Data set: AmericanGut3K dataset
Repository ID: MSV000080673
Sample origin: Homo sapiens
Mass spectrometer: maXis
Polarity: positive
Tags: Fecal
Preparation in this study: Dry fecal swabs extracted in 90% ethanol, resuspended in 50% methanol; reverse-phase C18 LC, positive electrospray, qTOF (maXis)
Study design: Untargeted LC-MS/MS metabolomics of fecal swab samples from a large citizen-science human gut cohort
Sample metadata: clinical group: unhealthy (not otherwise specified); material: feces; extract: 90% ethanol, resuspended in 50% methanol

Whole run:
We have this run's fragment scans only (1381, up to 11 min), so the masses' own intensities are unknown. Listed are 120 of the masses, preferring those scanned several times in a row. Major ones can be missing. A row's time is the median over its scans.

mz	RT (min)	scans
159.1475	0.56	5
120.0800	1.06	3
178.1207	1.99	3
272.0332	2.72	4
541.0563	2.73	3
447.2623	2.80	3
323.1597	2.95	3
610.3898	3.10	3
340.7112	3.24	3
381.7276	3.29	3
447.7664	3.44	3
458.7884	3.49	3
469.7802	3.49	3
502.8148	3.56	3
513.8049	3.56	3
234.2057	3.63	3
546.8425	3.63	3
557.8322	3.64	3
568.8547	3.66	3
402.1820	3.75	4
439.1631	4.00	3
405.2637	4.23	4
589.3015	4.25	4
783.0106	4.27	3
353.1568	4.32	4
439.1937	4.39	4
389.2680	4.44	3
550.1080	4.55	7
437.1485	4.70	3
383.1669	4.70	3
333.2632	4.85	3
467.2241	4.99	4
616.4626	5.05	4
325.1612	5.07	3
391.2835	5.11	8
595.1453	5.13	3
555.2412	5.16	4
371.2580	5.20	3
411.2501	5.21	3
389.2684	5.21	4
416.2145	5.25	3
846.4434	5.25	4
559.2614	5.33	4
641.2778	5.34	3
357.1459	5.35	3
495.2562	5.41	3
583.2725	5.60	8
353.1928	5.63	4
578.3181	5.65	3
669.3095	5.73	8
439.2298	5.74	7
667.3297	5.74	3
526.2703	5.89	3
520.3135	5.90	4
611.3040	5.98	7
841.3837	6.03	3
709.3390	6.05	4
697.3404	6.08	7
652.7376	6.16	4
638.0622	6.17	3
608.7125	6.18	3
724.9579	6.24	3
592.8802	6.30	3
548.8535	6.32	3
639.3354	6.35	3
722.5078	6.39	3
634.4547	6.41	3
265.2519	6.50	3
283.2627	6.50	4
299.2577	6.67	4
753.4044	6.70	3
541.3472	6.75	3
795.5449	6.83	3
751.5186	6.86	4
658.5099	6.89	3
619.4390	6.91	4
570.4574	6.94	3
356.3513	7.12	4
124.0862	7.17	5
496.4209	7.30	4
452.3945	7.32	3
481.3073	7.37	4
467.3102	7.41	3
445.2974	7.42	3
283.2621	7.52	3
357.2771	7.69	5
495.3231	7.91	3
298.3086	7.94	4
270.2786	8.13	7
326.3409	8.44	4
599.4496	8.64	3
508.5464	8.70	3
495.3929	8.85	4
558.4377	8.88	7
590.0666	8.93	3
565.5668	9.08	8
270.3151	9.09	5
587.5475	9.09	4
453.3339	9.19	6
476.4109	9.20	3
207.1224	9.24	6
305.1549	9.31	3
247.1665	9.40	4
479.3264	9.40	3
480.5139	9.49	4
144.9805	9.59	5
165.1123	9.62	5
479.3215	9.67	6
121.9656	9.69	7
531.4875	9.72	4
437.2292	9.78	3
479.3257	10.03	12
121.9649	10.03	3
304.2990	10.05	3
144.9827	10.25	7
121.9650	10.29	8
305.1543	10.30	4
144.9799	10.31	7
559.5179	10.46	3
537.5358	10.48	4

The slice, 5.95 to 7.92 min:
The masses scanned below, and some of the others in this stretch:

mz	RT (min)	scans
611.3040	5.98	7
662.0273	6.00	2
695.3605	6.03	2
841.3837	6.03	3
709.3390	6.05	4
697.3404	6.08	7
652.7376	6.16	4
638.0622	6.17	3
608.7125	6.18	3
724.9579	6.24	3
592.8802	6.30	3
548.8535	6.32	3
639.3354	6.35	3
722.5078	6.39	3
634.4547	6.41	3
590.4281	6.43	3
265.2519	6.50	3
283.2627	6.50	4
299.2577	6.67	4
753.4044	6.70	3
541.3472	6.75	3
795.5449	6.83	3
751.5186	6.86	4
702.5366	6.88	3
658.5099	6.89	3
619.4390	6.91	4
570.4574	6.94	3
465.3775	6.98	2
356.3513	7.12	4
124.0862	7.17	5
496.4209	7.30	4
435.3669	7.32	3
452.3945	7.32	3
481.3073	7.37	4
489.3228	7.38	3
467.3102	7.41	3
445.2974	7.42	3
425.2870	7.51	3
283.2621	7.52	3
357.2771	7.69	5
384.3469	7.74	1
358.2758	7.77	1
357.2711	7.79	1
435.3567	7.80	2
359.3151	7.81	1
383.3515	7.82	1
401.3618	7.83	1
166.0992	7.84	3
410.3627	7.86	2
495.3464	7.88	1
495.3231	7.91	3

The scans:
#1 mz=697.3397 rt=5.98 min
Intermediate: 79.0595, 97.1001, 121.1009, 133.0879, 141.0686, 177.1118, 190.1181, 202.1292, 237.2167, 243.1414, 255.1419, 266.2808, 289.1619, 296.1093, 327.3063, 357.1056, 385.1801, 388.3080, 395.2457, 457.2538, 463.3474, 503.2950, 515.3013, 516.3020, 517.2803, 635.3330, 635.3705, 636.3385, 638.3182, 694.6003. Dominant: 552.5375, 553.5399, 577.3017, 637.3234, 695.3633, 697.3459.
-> Small ions: 121.1009 C9H13+, 97.1001 C7H13+.

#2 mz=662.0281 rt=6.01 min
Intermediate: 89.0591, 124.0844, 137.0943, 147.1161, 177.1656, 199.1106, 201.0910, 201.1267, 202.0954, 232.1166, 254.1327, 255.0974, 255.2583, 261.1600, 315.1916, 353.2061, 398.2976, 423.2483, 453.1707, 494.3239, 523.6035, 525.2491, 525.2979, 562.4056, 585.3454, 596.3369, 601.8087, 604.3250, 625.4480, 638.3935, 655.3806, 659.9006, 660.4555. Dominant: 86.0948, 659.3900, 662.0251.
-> Small ions: 147.1161 C11H15+, 89.0591 C4H9O2+. Commonly read as 89.0591 (polyethylene glycol unit), though other structures fit.

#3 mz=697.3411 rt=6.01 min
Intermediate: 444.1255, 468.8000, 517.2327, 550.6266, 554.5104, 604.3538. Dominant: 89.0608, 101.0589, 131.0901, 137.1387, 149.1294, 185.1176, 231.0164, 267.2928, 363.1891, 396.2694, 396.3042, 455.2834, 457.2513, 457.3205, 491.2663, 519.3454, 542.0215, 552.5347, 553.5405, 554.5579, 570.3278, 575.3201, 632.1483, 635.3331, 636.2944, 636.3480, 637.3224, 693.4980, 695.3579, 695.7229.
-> Tentative composition C33H54NaO14+. A better scan would help confirm this.

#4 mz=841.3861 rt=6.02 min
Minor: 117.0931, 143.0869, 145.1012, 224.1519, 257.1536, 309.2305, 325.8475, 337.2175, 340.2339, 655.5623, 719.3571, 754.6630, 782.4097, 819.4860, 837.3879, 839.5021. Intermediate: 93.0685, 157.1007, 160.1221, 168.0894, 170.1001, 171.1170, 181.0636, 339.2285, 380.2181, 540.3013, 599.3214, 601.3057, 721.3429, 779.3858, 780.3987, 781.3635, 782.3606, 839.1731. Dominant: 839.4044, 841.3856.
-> Tentative composition C41H54N8NaO10+. A better scan would help confirm this.
Peak formulas, by exact mass: 145.1012 C11H13+; 157.1007 C12H13+; 171.1170 C13H15+; 181.0636 C13H9O+; 257.1536 C17H21O2+; 719.3571 C37H52N4NaO9+ loss of C4H2N4O; 779.3858 C40H52N8NaO7+ loss of CH2O3; 781.3635 C39H50N8NaO8+ loss of C2H4O2; 782.3606 C40H51N6NaO9+•; 841.3856 precursor

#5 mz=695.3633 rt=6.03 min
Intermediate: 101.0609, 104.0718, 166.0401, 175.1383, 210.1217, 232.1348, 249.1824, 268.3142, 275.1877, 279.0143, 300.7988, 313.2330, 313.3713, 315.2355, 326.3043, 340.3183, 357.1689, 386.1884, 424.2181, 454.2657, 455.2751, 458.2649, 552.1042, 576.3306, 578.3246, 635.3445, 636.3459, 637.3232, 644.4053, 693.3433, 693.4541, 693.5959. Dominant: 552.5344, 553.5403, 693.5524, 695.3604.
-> Tentative composition C36H55O13+. A better scan would help confirm this. Some main peaks are unassigned, so the spectrum may be mixed.

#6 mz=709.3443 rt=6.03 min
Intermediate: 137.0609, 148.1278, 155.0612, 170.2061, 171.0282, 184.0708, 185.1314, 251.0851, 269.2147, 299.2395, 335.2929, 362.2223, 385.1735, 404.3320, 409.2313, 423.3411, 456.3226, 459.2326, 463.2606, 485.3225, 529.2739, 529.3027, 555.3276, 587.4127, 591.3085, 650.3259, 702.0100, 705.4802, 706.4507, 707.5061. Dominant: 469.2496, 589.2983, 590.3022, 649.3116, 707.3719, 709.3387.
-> Tentative composition C34H54NaO14+. A better scan would help confirm this.

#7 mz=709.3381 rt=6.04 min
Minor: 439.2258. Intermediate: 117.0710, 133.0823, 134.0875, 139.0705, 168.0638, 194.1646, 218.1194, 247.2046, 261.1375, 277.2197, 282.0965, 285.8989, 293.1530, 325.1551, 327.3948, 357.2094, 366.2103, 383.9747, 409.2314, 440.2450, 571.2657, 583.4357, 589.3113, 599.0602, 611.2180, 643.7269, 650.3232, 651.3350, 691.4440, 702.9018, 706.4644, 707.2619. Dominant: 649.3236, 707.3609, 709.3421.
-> Tentative composition C34H54NaO14+. A better scan would help confirm this.

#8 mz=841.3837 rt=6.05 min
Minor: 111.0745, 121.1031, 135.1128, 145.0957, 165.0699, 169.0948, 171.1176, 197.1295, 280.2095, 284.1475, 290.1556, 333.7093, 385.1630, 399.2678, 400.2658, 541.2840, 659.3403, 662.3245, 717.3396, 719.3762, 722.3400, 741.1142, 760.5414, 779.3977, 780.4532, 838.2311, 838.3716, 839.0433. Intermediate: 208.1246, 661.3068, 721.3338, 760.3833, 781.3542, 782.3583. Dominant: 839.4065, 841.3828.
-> Tentative composition C41H54N8NaO10+. A better scan would help confirm this.
Peak formulas, by exact mass: 135.1128 C5H15N2O2+; 165.0699 C13H9+; 208.1246 C16H16+•; 781.3542 C40H50N6NaO9+ loss of CH4N2O; 782.3583 C40H51N6NaO9+•; 841.3828 precursor

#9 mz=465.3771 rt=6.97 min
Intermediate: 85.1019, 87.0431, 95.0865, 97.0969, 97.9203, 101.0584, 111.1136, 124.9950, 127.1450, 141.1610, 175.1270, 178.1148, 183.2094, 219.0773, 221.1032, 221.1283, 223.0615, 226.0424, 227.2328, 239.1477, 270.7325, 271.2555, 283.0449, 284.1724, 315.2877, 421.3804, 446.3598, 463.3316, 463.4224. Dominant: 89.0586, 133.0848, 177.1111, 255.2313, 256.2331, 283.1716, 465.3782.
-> Likely formula C25H52O7 ([M+H]+, ion C25H53O7+). A better scan would help confirm this.
Peak formulas, by exact mass: 85.1019 C6H13+; 87.0431 C4H7O2+; 183.2094 C13H27+; 239.1477 C10H23O6+; 255.2313 C16H31O2+; 315.2877 C19H39O3+ loss of C6H14O4; 465.3782 precursor
Ranked candidates for C25H52O7 [M+H]+: 0.25 CCCCCCCCCCCCCOCCOCCOCCOCCOCCOCCO; 0.06 CCCCCCC(CCCCC)COCCOCCOCCOCCOCCOCCO; 0.05 CCCCCCCC(CCCCC)OCCOCCOCCOCCOCCOCCO; 0.03 CCCCCCCCCCCCCCOCC(O)COCCOCCOCCOCCO; 0.61 other

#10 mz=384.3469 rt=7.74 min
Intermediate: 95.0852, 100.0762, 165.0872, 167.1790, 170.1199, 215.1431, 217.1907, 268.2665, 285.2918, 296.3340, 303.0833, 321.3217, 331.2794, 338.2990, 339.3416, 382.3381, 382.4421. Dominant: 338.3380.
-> Composition C23H46NO3+; not identified further.

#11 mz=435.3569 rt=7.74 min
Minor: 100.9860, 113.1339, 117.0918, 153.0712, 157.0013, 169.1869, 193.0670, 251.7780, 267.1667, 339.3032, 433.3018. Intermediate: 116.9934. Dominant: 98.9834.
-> [M+H]+ of C24H51O4P; probably Tris(2-ethylhexyl)phosphate, CCCCC(CC)COP(=O)(OCC(CC)CCCC)OCC(CC)CCCC or a near isomer. A better scan would help confirm this.
Peak formulas, by exact mass: 98.9834 H4O4P+
Ranked candidates for C24H51O4P [M+H]+: 0.17 Tris(2-ethylhexyl)phosphate, CCCCC(CC)COP(=O)(OCC(CC)CCCC)OCC(CC)CCCC; 0.83 other

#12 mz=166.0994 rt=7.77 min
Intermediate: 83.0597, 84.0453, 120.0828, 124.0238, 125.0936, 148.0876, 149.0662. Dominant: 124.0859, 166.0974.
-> Not annotated.

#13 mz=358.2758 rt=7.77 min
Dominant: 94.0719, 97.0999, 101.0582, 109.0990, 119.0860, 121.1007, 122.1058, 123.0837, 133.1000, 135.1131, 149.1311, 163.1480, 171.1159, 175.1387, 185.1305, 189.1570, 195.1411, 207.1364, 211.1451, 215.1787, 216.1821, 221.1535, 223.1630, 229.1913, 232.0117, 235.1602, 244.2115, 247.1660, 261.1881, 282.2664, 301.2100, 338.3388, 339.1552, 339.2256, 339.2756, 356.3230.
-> Small ions: 163.1480 C12H19+, 121.1007 C9H13+, 119.0860 C9H11+.

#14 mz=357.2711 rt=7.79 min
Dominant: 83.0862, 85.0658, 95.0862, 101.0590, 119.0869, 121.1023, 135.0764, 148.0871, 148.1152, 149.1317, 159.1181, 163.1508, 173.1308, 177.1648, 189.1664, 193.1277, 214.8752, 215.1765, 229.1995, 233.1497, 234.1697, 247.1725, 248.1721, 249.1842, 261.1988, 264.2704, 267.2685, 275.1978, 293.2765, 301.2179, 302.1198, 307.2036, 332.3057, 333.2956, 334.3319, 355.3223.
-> Small ions: 149.1317 C11H17+, 95.0862 C7H11+, 83.0862 C6H11+.

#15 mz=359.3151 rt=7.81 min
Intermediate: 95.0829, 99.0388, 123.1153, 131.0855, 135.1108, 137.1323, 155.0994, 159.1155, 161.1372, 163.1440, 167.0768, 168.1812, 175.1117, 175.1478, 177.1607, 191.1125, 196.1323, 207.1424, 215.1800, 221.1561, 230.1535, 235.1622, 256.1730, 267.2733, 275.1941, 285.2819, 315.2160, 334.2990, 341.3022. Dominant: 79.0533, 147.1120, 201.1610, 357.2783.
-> Tentative composition C21H43O4+. Some main peaks are unassigned, so the spectrum may be mixed.

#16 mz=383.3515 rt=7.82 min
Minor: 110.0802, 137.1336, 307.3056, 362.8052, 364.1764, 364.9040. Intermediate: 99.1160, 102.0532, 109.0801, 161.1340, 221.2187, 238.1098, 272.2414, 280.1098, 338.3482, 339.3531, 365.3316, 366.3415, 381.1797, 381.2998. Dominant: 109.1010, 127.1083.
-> Composition C24H47O3+; not identified further. A better scan would help confirm this.
Peak formulas, by exact mass: 99.1160 C7H15+; 109.1010 C8H13+

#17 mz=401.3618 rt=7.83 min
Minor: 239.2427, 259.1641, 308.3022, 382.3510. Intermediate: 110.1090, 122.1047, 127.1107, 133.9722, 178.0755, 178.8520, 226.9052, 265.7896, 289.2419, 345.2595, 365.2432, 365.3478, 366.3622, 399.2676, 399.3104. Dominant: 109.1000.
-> Tentative composition C24H49O4+. This ion alone may not settle the call.
Peak formulas, by exact mass: 109.1000 C8H13+; 127.1107 C8H15O+

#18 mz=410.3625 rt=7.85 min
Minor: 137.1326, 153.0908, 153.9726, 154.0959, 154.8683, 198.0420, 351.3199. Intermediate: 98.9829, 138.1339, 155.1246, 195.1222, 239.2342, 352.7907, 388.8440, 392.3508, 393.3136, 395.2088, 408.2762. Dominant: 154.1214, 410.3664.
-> Ranked ion formulas (unconfirmed): C25H48NO3+, score 0.58. The first would be C25H47NO3 as [M+H]+. If C25H48NO3+: assigned product ions: 392.3508 C25H46NO2+, 154.1214 C9H16NO+, 153.0908 C9H13O2+, 137.1326 C10H17+.

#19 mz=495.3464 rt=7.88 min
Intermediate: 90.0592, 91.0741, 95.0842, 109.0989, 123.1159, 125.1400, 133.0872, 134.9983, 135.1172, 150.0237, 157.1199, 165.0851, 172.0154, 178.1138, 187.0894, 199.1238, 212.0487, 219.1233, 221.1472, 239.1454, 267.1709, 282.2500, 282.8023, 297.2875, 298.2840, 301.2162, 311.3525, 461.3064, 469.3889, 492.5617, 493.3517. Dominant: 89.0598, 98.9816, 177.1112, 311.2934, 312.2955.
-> Tentative composition C32H47O4+.
Peak formulas, by exact mass: 123.1159 C9H15+; 135.1172 C10H15+; 301.2162 C20H29O2+ loss of C12H18O2; 311.2934 C20H39O2+ loss of C12H8O2; 461.3064 C31H41O3+
Ranked candidates for C32H46O4 [M+H]+: 0.14 COC(=O)C(=CCC1=C(C)C(=O)c2ccccc2C1=O)CCCC(C)CCCC(C)CCCC(C)C; 0.86 other

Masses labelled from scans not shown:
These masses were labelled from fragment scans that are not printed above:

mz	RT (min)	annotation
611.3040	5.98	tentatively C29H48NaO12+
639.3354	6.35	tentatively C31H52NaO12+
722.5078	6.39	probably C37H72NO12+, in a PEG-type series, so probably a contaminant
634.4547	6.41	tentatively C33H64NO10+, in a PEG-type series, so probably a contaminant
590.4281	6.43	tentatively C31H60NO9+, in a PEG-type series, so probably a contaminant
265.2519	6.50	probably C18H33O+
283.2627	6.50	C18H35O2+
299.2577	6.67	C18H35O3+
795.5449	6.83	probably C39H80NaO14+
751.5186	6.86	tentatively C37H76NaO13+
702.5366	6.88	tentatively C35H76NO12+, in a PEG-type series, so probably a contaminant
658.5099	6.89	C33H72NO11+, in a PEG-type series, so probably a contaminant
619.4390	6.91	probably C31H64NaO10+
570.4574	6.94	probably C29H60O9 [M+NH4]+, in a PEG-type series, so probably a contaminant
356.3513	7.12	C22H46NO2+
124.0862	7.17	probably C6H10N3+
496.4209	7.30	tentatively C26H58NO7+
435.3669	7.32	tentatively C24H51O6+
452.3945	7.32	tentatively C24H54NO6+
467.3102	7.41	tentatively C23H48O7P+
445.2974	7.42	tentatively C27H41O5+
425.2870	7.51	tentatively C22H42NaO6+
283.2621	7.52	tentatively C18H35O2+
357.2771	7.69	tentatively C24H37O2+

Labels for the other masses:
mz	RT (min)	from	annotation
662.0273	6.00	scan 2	unknown
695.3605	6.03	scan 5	tentatively C36H55O13+ (the spectrum may be mixed)
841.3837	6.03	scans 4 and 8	tentatively C41H54N8NaO10+
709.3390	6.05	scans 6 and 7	tentatively C34H54NaO14+
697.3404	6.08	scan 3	tentatively C33H54NaO14+
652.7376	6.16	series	likely a PEG-type polymer or detergent, one of a series 44.026 Da apart in neutral mass
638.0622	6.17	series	likely a PEG-type polymer or detergent, one of a series 44.026 Da apart in neutral mass
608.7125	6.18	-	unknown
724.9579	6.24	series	likely a PEG-type polymer or detergent, one of a series 44.026 Da apart in neutral mass
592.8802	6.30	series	likely a PEG-type polymer or detergent, one of a series 44.026 Da apart in neutral mass
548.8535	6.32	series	likely a PEG-type polymer or detergent, one of a series 44.026 Da apart in neutral mass
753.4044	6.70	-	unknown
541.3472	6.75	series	likely a PEG-type polymer or detergent, one of a series 44.026 Da apart in neutral mass
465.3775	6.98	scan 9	probably C25H52O7 [M+H]+
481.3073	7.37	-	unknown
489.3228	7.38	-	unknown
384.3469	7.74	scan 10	probably C23H46NO3+
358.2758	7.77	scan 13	unknown
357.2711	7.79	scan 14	unknown
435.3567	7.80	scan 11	likely Tris(2-ethylhexyl)phosphate or an isomer, C24H51O4P [M+H]+, usually a lab contaminant
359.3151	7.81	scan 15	tentatively C21H43O4+ (the spectrum may be mixed)
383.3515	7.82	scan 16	probably C24H47O3+
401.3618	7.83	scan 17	tentatively C24H49O4+
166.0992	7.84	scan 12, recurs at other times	unknown (perhaps background, or a peak's tail)
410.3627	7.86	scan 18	unknown
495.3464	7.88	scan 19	tentatively C32H47O4+
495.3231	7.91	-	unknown